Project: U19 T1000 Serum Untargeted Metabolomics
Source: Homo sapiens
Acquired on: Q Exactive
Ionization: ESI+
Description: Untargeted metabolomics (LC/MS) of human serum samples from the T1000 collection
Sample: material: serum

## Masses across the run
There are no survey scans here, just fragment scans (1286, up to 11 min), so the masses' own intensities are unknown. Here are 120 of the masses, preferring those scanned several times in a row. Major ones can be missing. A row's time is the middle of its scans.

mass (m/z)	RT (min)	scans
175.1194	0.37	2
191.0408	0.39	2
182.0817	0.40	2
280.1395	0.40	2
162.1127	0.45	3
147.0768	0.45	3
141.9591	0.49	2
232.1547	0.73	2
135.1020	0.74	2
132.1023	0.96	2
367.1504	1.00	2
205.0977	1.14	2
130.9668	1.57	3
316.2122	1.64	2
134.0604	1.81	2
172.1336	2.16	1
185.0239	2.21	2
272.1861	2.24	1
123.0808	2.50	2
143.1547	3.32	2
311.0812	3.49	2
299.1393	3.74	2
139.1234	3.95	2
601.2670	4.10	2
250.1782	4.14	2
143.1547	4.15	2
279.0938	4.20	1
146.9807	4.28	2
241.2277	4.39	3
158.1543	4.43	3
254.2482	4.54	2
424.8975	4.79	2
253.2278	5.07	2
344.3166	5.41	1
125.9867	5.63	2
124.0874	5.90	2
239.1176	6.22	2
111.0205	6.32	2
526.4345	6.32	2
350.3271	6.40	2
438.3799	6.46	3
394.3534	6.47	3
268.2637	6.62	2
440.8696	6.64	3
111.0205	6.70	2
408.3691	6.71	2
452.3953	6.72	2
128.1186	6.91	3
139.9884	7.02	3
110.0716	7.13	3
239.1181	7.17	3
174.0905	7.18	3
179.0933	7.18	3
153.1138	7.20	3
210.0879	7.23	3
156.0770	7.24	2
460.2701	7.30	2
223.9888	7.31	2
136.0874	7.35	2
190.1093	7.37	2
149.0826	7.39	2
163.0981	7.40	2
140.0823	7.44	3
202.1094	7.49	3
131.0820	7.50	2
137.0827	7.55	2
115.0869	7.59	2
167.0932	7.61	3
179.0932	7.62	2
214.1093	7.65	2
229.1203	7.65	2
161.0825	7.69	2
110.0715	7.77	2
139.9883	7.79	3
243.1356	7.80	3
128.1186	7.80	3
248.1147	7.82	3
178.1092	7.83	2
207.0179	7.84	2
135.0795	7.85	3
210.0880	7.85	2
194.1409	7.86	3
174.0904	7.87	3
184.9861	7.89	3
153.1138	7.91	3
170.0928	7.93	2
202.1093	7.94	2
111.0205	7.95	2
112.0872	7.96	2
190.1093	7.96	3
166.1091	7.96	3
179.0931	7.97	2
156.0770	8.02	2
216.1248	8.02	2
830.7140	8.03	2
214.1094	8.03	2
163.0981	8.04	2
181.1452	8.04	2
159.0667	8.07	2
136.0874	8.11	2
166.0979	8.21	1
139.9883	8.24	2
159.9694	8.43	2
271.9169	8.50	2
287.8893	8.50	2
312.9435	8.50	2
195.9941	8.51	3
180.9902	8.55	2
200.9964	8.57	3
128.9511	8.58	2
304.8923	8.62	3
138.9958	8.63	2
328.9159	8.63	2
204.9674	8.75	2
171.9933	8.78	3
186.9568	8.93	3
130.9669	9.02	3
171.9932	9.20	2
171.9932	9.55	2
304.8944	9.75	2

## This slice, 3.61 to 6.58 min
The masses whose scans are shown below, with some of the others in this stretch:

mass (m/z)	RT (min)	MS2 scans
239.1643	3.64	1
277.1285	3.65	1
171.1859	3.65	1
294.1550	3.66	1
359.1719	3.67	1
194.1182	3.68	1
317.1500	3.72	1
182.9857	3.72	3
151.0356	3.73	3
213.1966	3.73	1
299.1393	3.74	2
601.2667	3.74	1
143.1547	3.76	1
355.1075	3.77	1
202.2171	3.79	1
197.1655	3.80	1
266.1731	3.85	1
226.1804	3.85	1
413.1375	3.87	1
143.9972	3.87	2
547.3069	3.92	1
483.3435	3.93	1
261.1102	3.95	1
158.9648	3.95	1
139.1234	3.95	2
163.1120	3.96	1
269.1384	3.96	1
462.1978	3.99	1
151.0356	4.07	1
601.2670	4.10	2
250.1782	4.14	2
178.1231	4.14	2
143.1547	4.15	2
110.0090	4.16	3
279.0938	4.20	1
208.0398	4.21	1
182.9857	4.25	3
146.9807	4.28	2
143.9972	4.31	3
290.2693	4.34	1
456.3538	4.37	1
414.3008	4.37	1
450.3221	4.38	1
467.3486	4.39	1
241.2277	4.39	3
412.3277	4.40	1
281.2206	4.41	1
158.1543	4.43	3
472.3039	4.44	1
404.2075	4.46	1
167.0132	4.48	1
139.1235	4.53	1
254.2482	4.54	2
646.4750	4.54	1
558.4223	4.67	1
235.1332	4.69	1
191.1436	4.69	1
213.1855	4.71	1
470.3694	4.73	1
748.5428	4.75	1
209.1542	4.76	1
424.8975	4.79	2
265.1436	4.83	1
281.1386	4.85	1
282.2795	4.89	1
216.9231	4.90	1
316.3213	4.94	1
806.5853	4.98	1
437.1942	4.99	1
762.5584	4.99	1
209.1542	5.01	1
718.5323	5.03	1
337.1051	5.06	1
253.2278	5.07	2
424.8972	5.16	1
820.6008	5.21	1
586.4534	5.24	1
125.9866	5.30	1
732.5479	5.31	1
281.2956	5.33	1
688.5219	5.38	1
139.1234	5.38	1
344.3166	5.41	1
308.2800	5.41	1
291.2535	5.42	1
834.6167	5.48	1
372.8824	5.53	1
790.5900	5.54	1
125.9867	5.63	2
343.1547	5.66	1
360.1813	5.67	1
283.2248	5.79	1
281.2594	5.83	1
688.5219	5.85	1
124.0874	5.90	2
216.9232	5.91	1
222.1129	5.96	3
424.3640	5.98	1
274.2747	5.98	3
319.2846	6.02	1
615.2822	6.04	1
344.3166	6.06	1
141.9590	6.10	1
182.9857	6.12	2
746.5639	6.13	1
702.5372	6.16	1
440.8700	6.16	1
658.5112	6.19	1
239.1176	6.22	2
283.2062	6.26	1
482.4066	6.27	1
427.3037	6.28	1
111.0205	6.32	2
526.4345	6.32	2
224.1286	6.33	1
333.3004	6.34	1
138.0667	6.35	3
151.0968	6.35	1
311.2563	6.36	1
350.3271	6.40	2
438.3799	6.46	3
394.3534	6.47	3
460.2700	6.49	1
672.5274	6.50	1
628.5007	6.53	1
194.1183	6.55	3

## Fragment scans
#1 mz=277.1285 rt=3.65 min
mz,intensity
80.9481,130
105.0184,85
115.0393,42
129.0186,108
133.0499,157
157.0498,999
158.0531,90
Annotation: Putatively Triethyl citrate (C12H20O7, [M+H]+): CCOC(=O)CC(O)(CC(=O)OCC)C(=O)OCC No standard was run, so an isomer is possible. Compound class: Carboxylic acids and derivatives.
Peak assignments:
157.0498 C7H9O4+ (loss of C5H12O3)
133.0499 C5H9O4+ (loss of C7H12O3)
129.0186 C5H5O4+ (loss of C7H16O3)
115.0393 C5H7O3+ (loss of C7H14O4)
105.0184 C3H5O4+ (loss of C9H16O3)

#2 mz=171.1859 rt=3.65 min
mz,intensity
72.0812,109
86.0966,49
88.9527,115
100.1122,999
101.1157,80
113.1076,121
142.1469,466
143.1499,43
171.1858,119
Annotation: Likely formula C10H22N2 ([M+H]+, ion C10H23N2+). Confidence 0.89.
Possible structures for C10H22N2 [M+H]+ (probability):
N,N,N',N'-tetraethylethene-1,2-diamine, CCN(C=CN(CC)CC)CC, p=0.17
not listed, p=0.83
Peak assignments:
171.1858 C10H23N2+ precursor
113.1076 C6H13N2+ (loss of C4H10)
100.1122 C6H14N+ (loss of C4H9N)
86.0966 C5H12N+ (loss of C5H11N)
72.0812 C4H10N+ (loss of C6H13N)

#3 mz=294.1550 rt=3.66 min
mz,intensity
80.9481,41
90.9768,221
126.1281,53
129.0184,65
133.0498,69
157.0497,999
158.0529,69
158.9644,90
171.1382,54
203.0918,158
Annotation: Comes out with scan 1, and together they fit one molecule, C12H20O7, as [M+H]+ there and [M+NH4]+ here. [M+NH4]+ of C12H20O7, probably Triethyl citrate, CCOC(=O)CC(O)(CC(=O)OCC)C(=O)OCC. Confidence 0.89. Likely class: Carboxylic acids and derivatives.
Possible structures for C12H20O7 [M+NH4]+ (probability):
Triethyl citrate, CCOC(=O)CC(O)(CC(=O)OCC)C(=O)OCC, p=0.89
not listed, p=0.11
Peak assignments:
203.0918 C9H15O5+ (loss of C3H9NO2)
171.1382 C10H19O2+ (loss of C2H5NO5)
157.0497 C7H9O4+
133.0498 C5H9O4+ (loss of C7H15NO3)
129.0184 C5H5O4+

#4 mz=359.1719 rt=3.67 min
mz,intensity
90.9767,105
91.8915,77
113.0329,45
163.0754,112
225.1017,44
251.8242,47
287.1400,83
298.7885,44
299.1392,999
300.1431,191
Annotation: Tentative formulas, best first: C18H23N4O4+, score 0.10.

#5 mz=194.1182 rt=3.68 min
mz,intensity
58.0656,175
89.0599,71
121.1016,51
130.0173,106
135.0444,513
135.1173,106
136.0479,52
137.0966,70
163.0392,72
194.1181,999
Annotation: Best ion formula, uncertain: C11H16NO2+. Confidence 0.62.
Possible structures (probability):
(3-carboxyphenyl)methyl-trimethylazanium, C[N+](C)(C)Cc1cccc(C(=O)O)c1 as [M]+, p=0.34
(4-carboxyphenyl)methyl-trimethylazanium, C[N+](C)(C)Cc1ccc(C(=O)O)cc1 as [M]+, p=0.12
1,3-Benzodioxolylbutanamine, CCC(N)Cc1ccc2c(c1)OCO2 as [M+H]+, p=0.05
not listed, p=0.49
Peak assignments:
194.1181 C11H16NO2+ precursor
137.0966 C9H13O+ (loss of C2H3NO)
135.1173 C10H15+ (loss of CHNO2)
135.0444 C8H7O2+ (loss of C3H9N)
121.1016 C9H13+ (loss of C2H3NO2)
58.0656 C3H8N+ (loss of C8H8O2)

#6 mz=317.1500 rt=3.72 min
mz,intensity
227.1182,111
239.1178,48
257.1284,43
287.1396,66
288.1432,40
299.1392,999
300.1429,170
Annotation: Best ion formula, uncertain: C17H21N2O4+. Confidence 0.53.
Peak assignments:
299.1392 C17H19N2O3+ (loss of H2O)
287.1396 C16H19N2O3+ (loss of CH2O)
257.1284 C15H17N2O2+ (loss of C2H4O2)
239.1178 C15H15N2O+ (loss of C2H6O3)
227.1182 C14H15N2O+ (loss of C3H6O3)

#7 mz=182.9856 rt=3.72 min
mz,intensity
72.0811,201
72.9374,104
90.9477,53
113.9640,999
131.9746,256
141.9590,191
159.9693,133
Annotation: Likely inorganic or metal-containing ion. Confidence 0.80.

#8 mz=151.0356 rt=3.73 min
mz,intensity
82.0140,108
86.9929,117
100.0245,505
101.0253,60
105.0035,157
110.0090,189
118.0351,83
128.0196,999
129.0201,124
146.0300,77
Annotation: Reads as magnesium adduct ion (MgC5H7N2O2+). Confidence 0.79.

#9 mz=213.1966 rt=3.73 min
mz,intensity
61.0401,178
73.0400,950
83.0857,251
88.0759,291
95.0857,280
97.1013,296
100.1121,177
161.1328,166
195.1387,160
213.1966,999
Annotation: Likely formula C12H24N2O ([M+H]+, ion C12H25N2O+). Confidence 0.85.
Peak assignments:
213.1966 C12H25N2O+ precursor
100.1121 C6H14N+ (loss of C6H11NO)
97.1013 C7H13+ (loss of C5H12N2O)
95.0857 C7H11+ (loss of C5H14N2O)
88.0759 C4H10NO+ (loss of C8H15N)
83.0857 C6H11+ (loss of C6H14N2O)
73.0400 C2H5N2O+ (loss of C10H20)

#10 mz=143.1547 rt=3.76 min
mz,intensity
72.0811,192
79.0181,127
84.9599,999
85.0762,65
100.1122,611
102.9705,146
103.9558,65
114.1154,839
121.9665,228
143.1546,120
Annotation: Likely formula C8H18N2 ([M+H]+, ion C8H19N2+). Confidence 0.75.
Peak assignments:
143.1546 C8H19N2+ precursor
100.1122 C6H14N+ (loss of C2H5N)
85.0762 C4H9N2+ (loss of C4H10)
72.0811 C4H10N+ (loss of C4H9N)

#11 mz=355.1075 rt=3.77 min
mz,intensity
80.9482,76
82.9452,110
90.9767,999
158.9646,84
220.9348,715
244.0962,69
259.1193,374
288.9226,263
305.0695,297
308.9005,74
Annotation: Ion formula C14H19N4O5S+; adduct and structure open. A better scan would help confirm this. Some main peaks are unassigned, so the spectrum may be mixed.

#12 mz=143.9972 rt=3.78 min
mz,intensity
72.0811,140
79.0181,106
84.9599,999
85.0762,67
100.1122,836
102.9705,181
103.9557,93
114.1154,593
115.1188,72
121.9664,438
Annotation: Small ions: 79.0181 C5H3O+.

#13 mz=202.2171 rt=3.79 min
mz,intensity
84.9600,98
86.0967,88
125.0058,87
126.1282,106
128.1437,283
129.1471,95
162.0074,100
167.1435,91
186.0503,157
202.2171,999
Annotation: Best ion formula, uncertain: C12H28NO+.

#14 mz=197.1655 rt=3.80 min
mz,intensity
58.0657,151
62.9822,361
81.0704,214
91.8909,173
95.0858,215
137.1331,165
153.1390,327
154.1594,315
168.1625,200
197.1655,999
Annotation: Best ion formula, uncertain: C11H21N2O+. Confidence 0.70.
Possible structures for C11H20N2O [M+H]+ (probability):
CC(C)=CCCC(C)=CCNC(N)=O (in silico), p=0.15
not listed, p=0.85
Peak assignments:
197.1655 C11H21N2O+ precursor
154.1594 C10H20N+ (loss of HNCO)
153.1390 C9H17N2+ (loss of C2H4O)
137.1331 C10H17+ (loss of CH4N2O)
95.0858 C7H11+ (loss of C4H10N2O)
81.0704 C6H9+ (loss of C5H12N2O)
58.0657 C3H8N+ (loss of C8H13NO)

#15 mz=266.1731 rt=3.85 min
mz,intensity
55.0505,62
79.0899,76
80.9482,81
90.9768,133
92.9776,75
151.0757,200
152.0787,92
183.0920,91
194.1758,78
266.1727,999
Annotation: Ion formula C13H25NNaO3+; adduct and structure open. This ion alone may not settle the call.

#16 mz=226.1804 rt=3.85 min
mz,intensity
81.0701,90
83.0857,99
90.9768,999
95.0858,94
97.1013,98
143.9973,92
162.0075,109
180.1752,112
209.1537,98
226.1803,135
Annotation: Best ion formula, uncertain: C13H24NO2+. Some main peaks are unassigned, so the spectrum may be mixed.

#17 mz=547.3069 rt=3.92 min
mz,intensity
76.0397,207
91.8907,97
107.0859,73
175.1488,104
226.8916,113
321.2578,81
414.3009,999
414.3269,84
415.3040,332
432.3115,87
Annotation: Best ion formula, uncertain: C26H47N2O8S+. A better scan would help confirm this.

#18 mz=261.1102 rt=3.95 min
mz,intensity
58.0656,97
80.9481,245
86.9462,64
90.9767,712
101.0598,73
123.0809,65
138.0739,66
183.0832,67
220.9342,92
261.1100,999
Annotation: Likely inorganic or metal-containing ion. Confidence 0.80.

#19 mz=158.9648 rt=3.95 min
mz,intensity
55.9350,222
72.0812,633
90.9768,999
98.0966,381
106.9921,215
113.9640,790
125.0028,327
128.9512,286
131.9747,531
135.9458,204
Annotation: Likely salt cluster ion. Confidence 0.80.

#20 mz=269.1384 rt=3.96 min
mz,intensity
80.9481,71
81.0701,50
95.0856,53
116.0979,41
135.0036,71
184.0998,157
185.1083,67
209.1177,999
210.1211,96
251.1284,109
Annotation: Likely formula C14H20O5 ([M+H]+, ion C14H21O5+). Confidence 0.74.
Possible structures for C14H20O5 [M+H]+ (probability):
CCCCCc1oc(CCC(=O)O)c(C(=O)O)c1C, p=0.51
not listed, p=0.49
Peak assignments:
251.1284 C14H19O4+ (loss of H2O)
209.1177 C12H17O3+ (loss of C2H4O2)
95.0856 C7H11+ (loss of C7H10O5)
81.0701 C6H9+ (loss of C8H12O5)

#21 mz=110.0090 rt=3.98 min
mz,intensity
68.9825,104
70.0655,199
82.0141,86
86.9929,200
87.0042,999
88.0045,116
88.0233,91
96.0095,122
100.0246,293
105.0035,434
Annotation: Reads as magnesium adduct ion (MgC3H4NO2+). Confidence 0.94.

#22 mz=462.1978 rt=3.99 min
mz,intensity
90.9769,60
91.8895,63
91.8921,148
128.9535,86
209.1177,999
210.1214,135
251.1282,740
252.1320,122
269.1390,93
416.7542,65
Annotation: Best ion formula, uncertain: C20H32NO11+. A better scan would help confirm this. Confidence 0.78.
Peak assignments:
269.1390 C14H21O5+ (loss of C6H11NO6)
251.1282 C14H19O4+
209.1177 C12H17O3+

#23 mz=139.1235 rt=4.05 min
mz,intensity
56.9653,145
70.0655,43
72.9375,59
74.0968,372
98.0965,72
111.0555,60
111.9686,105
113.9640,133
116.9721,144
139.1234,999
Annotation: Best ion formula, uncertain: C8H15N2+. The call may need more than this one scan.

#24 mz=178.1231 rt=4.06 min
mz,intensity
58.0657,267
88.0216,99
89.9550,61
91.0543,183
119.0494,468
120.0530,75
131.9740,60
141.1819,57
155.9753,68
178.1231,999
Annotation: Ion formula C11H16NO+; adduct and structure open. A better scan would help confirm this. Confidence 0.97.
Possible structures for C11H16NO [M]+ (probability):
(2-formylphenyl)methyl-trimethylazanium, C[N+](C)(C)Cc1ccccc1C=O, p=0.17
[(E)-2-(4-hydroxyphenyl)ethenyl]-trimethylazanium, C[N+](C)(C)C=Cc1ccc(O)cc1, p=0.08
(3-formylphenyl)methyl-trimethylazanium, C[N+](C)(C)Cc1cccc(C=O)c1, p=0.04
trimethyl(phenacyl)azanium, C[N+](C)(C)CC(=O)c1ccccc1, p=0.04
not listed, p=0.67
Peak assignments:
178.1231 C11H16NO+ precursor
119.0494 C8H7O+ (loss of C3H9N)
91.0543 C7H7+ (loss of C4H9NO)
58.0657 C3H8N+ (loss of C8H8O)

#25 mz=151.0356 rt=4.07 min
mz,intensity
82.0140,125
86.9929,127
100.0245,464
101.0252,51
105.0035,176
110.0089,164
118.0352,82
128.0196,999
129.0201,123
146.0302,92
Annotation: Reads as magnesium adduct ion (MgC5H7N2O2+). Confidence 0.79.

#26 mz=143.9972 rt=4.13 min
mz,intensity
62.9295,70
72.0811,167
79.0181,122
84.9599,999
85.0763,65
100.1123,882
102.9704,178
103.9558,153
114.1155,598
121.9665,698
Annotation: Small ions: 79.0181 C5H3O+.

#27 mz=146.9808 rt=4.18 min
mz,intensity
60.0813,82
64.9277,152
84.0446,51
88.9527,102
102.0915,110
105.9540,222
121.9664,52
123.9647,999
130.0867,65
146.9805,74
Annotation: Likely inorganic or metal-containing ion. Confidence 0.80.

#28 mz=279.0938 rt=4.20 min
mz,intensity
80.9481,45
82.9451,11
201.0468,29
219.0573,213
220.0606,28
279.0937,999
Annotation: Best ion formula, uncertain: C18H16OP+.

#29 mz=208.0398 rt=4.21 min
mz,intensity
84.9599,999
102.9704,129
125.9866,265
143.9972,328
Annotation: Reads as calcium adduct ion (CaC7H10N3O2+). Confidence 0.80.

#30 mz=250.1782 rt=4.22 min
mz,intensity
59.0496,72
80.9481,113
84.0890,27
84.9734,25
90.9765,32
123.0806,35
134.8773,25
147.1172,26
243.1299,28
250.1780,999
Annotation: Ion formula C13H25NNaO2+; adduct and structure open. This ion alone may not settle the call.

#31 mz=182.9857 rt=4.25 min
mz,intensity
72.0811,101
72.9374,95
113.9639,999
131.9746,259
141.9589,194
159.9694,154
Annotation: Likely inorganic or metal-containing ion. Confidence 0.80.

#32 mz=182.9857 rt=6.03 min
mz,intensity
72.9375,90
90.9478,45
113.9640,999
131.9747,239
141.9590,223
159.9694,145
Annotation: Likely inorganic or metal-containing ion. Confidence 0.80.

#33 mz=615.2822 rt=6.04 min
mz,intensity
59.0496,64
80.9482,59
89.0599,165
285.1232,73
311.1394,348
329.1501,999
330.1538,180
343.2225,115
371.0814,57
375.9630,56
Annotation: Small ions: 89.0599 C4H9O2+, 59.0496 C3H7O+. Tentative formulas, best first: C34H39N4O7+, score 0.08.

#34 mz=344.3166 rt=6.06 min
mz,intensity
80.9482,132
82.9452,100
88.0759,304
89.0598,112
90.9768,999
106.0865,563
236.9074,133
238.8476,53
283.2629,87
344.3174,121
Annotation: Ion formula C20H42NO3+; adduct and structure open. Some main peaks are unassigned, so the spectrum may be mixed.

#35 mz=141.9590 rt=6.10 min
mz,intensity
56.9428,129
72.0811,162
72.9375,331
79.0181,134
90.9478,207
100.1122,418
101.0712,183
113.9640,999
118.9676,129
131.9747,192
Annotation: Likely inorganic or metal-containing ion. A better scan would help confirm this. Confidence 0.78.

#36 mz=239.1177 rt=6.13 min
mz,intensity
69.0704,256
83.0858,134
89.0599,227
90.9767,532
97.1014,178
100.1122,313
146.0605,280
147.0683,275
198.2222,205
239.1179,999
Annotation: Best ion formula, uncertain: C15H15N2O+. The call may need more than this one scan.

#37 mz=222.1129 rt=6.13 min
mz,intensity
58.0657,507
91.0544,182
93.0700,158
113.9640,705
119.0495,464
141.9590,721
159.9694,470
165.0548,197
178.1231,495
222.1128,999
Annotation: Best ion formula, uncertain: C12H16NO3+.

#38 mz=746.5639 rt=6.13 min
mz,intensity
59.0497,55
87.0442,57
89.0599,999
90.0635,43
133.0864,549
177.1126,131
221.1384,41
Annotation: Likely formula C37H76O13 ([M+NH4]+, ion C37H80NO13+). Confidence 0.86. Likely class: Organooxygen compounds.
Possible structures for C37H76O13 [M+NH4]+ (probability):
CCCCCCCCCCCCCOCCOCCOCCOCCOCCOCCOCCOCCOCCOCCOCCOCCO, p=0.46
CC(C)CCCCCCCCCCOCCOCCOCCOCCOCCOCCOCCOCCOCCOCCOCCOCCO, p=0.04
not listed, p=0.50
Peak assignments:
221.1384 C10H21O5+
177.1126 C8H17O4+
133.0864 C6H13O3+
89.0599 C4H9O2+
87.0442 C4H7O2+
59.0497 C3H7O+

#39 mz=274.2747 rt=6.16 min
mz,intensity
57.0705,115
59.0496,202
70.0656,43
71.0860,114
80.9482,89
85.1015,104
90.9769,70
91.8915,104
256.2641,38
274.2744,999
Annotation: Ion formula C16H36NO2+; adduct and structure open. A better scan would help confirm this. Confidence 0.92.
Peak assignments:
274.2744 C16H36NO2+ precursor
256.2641 C16H34NO+ (loss of H2O)
85.1015 C6H13+ (loss of C10H23NO2)
71.0860 C5H11+
70.0656 C4H8N+
59.0496 C3H7O+
57.0705 C4H9+

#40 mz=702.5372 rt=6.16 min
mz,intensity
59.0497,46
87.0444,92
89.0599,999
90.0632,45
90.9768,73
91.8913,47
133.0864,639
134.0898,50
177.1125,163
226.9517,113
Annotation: [M+NH4]+ of C35H72O12; a weak lead is CCCCCCCCCCCCCOCCOCCOCCOCCOCCOCCOCCOCCOCCOCCOCCO or something close to it. Confidence 0.59. Likely class: Organooxygen compounds.
Peak assignments:
177.1125 C8H17O4+
133.0864 C6H13O3+
89.0599 C4H9O2+
87.0444 C4H7O2+
59.0497 C3H7O+

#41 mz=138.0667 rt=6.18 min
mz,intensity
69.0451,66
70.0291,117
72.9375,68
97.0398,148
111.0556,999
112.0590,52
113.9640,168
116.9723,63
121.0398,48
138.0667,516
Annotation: Best ion formula, uncertain: C6H8N3O+. The call may need more than this one scan. Confidence 0.84.
Peak assignments:
138.0667 C6H8N3O+ precursor
121.0398 C6H5N2O+ (loss of NH3)
111.0556 C5H7N2O+ (loss of HCN)
97.0398 C4H5N2O+ (loss of C2H3N)
70.0291 C3H4NO+ (loss of C3H4N2)
69.0451 C3H5N2+ (loss of C3H3NO)

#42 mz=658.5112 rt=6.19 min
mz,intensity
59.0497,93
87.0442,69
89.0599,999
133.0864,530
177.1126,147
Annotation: Likely formula C33H68O11 ([M+NH4]+, ion C33H72NO11+). Confidence 0.77. Likely class: Organooxygen compounds.
Possible structures for C33H68O11 [M+NH4]+ (probability):
C13-Alcohol-10-ethoxylate, CCCCCCCCCCCCCOCCOCCOCCOCCOCCOCCOCCOCCOCCOCCO, p=0.23
CCCCCCCCCCCC(C)OCCOCCOCCOCCOCCOCCOCCOCCOCCOCCO, p=0.20
CC(C)CCCCCCCCCCOCCOCCOCCOCCOCCOCCOCCOCCOCCOCCO, p=0.05
not listed, p=0.52
Peak assignments:
177.1126 C8H17O4+
133.0864 C6H13O3+
89.0599 C4H9O2+
87.0442 C4H7O2+
59.0497 C3H7O+

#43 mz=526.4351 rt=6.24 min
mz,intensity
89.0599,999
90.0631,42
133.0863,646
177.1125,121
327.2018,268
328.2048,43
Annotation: Small ions: 133.0863 C6H13O3+, 89.0599 C4H9O2+.

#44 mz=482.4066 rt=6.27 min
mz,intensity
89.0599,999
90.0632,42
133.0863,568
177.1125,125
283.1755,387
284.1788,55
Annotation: Likely formula C25H52O7 ([M+NH4]+, ion C25H56NO7+). Confidence 0.89. Likely class: Organooxygen compounds.
Possible structures for C25H52O7 [M+NH4]+ (probability):
CCCCCCCCCCCCCOCCOCCOCCOCCOCCOCCO, p=0.27
CCCCCCCCCCCC(C)OCCOCCOCCOCCOCCOCCO (in silico), p=0.08
not listed, p=0.65
Peak assignments:
283.1755 C12H27O7+ (loss of C13H29N)

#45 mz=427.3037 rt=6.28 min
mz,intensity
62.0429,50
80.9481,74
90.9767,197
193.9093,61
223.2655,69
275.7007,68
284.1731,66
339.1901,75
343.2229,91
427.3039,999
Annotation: Best ion formula, uncertain: C20H39N6O4+.

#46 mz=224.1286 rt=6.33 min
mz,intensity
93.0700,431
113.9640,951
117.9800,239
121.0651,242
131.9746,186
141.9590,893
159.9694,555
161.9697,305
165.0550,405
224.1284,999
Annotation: Ion formula C12H18NO3+; adduct and structure open. A better scan would help confirm this. Some main peaks are unassigned, so the spectrum may be mixed.

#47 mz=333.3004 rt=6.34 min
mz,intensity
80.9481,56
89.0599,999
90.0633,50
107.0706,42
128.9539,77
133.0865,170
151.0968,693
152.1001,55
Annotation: [M+H]+ of C19H40O4; probably 2-[2-(2-tridecoxyethoxy)ethoxy]ethanol, CCCCCCCCCCCCCOCCOCCOCCO or a near isomer. Confidence 0.70. Likely class: Organooxygen compounds.
Peak assignments:
151.0968 C6H15O4+ (loss of C13H26)
107.0706 C4H11O3+

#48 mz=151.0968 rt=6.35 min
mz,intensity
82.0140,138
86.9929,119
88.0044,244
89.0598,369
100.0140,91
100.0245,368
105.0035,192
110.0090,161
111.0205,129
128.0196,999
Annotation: Ion formula C6H15O4+; adduct and structure open. Some main peaks are unassigned, so the spectrum may be mixed.

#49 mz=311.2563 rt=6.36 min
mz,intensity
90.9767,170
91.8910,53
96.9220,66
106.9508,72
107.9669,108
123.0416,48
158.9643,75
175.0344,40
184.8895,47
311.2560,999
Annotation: Ion formula C17H36NaO3+; adduct and structure open. This ion alone may not settle the call.

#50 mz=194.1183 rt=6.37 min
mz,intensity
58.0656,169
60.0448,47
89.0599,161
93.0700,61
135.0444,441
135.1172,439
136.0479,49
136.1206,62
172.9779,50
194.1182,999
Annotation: Best ion formula, uncertain: C11H16NO2+. Confidence 0.80.
Peak assignments:
194.1182 C11H16NO2+ precursor
135.1172 C10H15+ (loss of CHNO2)
135.0444 C8H7O2+ (loss of C3H9N)
93.0700 C7H9+ (loss of C4H7NO2)
60.0448 C2H6NO+ (loss of C9H10O)
58.0656 C3H8N+ (loss of C8H8O2)

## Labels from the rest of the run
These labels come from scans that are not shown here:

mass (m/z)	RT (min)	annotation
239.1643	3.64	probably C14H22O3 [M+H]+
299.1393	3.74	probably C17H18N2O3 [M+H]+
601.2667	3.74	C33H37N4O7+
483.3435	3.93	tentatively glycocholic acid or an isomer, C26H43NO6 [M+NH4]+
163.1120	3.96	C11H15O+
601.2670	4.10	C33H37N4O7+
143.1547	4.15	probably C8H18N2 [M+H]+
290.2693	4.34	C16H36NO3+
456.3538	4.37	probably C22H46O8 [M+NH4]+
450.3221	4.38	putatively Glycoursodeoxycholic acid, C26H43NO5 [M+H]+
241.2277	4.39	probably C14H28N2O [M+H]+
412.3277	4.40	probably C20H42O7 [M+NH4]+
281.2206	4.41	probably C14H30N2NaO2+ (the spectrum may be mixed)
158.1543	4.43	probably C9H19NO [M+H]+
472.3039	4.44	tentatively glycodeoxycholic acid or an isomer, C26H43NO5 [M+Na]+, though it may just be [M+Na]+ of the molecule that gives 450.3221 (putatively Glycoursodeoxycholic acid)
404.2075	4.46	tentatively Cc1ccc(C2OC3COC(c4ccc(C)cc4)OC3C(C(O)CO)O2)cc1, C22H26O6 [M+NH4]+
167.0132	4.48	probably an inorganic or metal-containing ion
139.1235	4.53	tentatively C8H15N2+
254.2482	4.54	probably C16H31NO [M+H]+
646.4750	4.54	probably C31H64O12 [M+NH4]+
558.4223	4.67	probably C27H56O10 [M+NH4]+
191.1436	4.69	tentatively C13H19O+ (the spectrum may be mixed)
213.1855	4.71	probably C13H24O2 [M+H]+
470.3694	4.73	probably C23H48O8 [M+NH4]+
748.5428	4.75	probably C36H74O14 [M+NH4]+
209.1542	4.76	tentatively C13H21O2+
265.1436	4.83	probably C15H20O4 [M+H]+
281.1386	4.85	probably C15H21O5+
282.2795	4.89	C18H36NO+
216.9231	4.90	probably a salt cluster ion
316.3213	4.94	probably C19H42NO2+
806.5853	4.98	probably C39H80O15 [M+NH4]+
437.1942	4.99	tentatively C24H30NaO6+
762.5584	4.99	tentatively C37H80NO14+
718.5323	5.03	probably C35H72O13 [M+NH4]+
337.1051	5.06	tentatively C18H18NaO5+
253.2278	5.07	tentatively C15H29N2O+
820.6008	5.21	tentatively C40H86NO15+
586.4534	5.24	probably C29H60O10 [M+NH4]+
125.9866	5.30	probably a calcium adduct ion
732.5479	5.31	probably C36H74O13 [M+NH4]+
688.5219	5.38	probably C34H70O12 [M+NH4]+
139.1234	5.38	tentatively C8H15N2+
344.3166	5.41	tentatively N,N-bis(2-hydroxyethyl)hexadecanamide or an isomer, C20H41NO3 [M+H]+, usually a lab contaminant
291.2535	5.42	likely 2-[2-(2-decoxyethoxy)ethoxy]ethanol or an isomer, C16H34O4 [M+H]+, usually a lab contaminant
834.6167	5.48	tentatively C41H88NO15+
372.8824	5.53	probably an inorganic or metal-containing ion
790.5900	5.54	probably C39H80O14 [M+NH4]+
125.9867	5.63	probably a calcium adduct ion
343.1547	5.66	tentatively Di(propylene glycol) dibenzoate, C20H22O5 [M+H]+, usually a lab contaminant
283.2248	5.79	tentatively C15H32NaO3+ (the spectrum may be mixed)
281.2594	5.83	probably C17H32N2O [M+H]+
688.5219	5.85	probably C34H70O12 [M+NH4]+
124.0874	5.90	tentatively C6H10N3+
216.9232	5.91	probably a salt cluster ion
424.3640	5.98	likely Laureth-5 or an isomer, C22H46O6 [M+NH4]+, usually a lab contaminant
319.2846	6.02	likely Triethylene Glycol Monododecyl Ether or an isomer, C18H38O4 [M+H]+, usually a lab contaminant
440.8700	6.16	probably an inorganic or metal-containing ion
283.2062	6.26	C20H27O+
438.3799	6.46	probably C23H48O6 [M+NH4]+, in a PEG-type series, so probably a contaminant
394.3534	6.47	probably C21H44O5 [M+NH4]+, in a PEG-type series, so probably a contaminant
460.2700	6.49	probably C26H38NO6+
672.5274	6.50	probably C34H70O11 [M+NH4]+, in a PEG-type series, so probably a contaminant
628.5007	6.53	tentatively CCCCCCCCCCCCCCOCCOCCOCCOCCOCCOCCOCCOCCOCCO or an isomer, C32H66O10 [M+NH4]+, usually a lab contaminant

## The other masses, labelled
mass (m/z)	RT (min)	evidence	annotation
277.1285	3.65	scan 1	putatively Triethyl citrate, C12H20O7 [M+H]+, usually a lab contaminant
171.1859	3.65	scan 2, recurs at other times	probably C10H22N2 [M+H]+ (perhaps background, or a peak's tail)
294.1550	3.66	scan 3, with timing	probably [M+NH4]+ of the molecule that gives 277.1285 (putatively Triethyl citrate), usually a lab contaminant
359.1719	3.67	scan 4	unassigned
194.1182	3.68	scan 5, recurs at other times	tentatively C11H16NO2+ (perhaps background, or a peak's tail)
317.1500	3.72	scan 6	tentatively C17H21N2O4+
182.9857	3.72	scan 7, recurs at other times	probably an inorganic or metal-containing ion (perhaps background, or a peak's tail)
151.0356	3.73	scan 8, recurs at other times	probably a magnesium adduct ion (perhaps background, or a peak's tail)
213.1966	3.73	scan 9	probably C12H24N2O [M+H]+
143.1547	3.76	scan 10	probably C8H18N2 [M+H]+
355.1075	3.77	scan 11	probably C14H19N4O5S+ (the spectrum may be mixed)
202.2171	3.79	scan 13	tentatively C12H28NO+
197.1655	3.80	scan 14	tentatively C11H21N2O+
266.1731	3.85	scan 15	probably C13H25NNaO3+
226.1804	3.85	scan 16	tentatively C13H24NO2+ (the spectrum may be mixed)
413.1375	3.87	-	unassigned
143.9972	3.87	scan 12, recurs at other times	unassigned (perhaps background, or a peak's tail)
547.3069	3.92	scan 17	tentatively C26H47N2O8S+
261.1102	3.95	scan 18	probably an inorganic or metal-containing ion
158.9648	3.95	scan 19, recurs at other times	probably a salt cluster ion (perhaps background, or a peak's tail)
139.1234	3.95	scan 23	tentatively C8H15N2+
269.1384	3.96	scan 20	probably C14H20O5 [M+H]+
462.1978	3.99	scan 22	tentatively C20H32NO11+
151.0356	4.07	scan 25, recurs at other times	probably a magnesium adduct ion (perhaps background, or a peak's tail)
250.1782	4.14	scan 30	probably C13H25NNaO2+
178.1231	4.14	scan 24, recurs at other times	probably C11H16NO+ (perhaps background, or a peak's tail)
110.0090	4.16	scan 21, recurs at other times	probably a magnesium adduct ion (perhaps background, or a peak's tail)
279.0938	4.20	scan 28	tentatively C18H16OP+
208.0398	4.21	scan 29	probably a calcium adduct ion
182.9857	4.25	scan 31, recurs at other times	probably an inorganic or metal-containing ion (perhaps background, or a peak's tail)
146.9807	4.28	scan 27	probably an inorganic or metal-containing ion
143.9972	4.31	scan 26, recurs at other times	unassigned (perhaps background, or a peak's tail)
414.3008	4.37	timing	probably [M+H-2H2O]+ of the molecule that gives 450.3221 (putatively Glycoursodeoxycholic acid)
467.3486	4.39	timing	probably [M+NH4]+ of the molecule that gives 450.3221 (putatively Glycoursodeoxycholic acid)
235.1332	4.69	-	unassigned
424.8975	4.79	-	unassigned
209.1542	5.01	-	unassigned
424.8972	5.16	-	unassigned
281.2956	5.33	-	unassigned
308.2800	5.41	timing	probably [M+NH4]+ of the molecule that gives 291.2535 (likely 2-[2-(2-decoxyethoxy)ethoxy]ethanol or an isomer), usually a lab contaminant
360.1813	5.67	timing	probably [M+NH4]+ of the molecule that gives 343.1547 (tentatively Di(propylene glycol) dibenzoate), usually a lab contaminant
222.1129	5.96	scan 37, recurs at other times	tentatively C12H16NO3+ (perhaps background, or a peak's tail)
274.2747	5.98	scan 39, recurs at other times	probably C16H36NO2+ (perhaps background, or a peak's tail)
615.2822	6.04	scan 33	unassigned
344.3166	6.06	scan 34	probably C20H42NO3+ (the spectrum may be mixed)
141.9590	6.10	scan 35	probably an inorganic or metal-containing ion
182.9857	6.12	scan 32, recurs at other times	probably an inorganic or metal-containing ion (perhaps background, or a peak's tail)
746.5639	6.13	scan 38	probably C37H76O13 [M+NH4]+
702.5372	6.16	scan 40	tentatively CCCCCCCCCCCCCOCCOCCOCCOCCOCCOCCOCCOCCOCCOCCOCCO or an isomer, C35H72O12 [M+NH4]+, usually a lab contaminant
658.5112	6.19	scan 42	probably C33H68O11 [M+NH4]+
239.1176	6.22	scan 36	tentatively C15H15N2O+
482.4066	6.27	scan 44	probably C25H52O7 [M+NH4]+, in a PEG-type series, so probably a contaminant
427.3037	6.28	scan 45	tentatively C20H39N6O4+
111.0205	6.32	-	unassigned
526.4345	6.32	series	probably an ethoxylated polymer, one of a series 44.026 Da apart in neutral mass
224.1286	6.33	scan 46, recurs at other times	probably C12H18NO3+ (the spectrum may be mixed) (perhaps background, or a peak's tail)
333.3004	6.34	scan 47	likely 2-[2-(2-tridecoxyethoxy)ethoxy]ethanol or an isomer, C19H40O4 [M+H]+, usually a lab contaminant
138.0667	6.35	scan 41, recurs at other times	tentatively C6H8N3O+ (perhaps background, or a peak's tail)
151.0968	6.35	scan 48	probably C6H15O4+ (the spectrum may be mixed)
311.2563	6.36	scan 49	probably C17H36NaO3+
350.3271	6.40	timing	probably [M+NH4]+ of the molecule that gives 333.3004 (likely 2-[2-(2-tridecoxyethoxy)ethoxy]ethanol or an isomer), usually a lab contaminant
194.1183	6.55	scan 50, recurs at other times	tentatively C11H16NO2+ (perhaps background, or a peak's tail)

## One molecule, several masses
- At 3.65 min, 2 masses probably come from one molecule, putatively Triethyl citrate (C12H20O7), usually a lab contaminant: 277.1285 [M+H]+ and 294.1550 [M+NH4]+.
- At 4.38 min, 3 masses probably come from one molecule, putatively Glycoursodeoxycholic acid (C26H43NO5): 450.3221 [M+H]+, 467.3486 [M+NH4]+ and 414.3008 [M+H-2H2O]+.
- At 5.42 min, 2 masses probably come from one molecule, likely 2-[2-(2-decoxyethoxy)ethoxy]ethanol or an isomer (C16H34O4), usually a lab contaminant: 291.2535 [M+H]+ and 308.2800 [M+NH4]+.
- At 5.66 min, 2 masses probably come from one molecule, tentatively Di(propylene glycol) dibenzoate (C20H22O5), usually a lab contaminant: 343.1547 [M+H]+ and 360.1813 [M+NH4]+.
- At 6.34 min, 2 masses probably come from one molecule, likely 2-[2-(2-tridecoxyethoxy)ethoxy]ethanol or an isomer (C19H40O4), usually a lab contaminant: 333.3004 [M+H]+ and 350.3271 [M+NH4]+.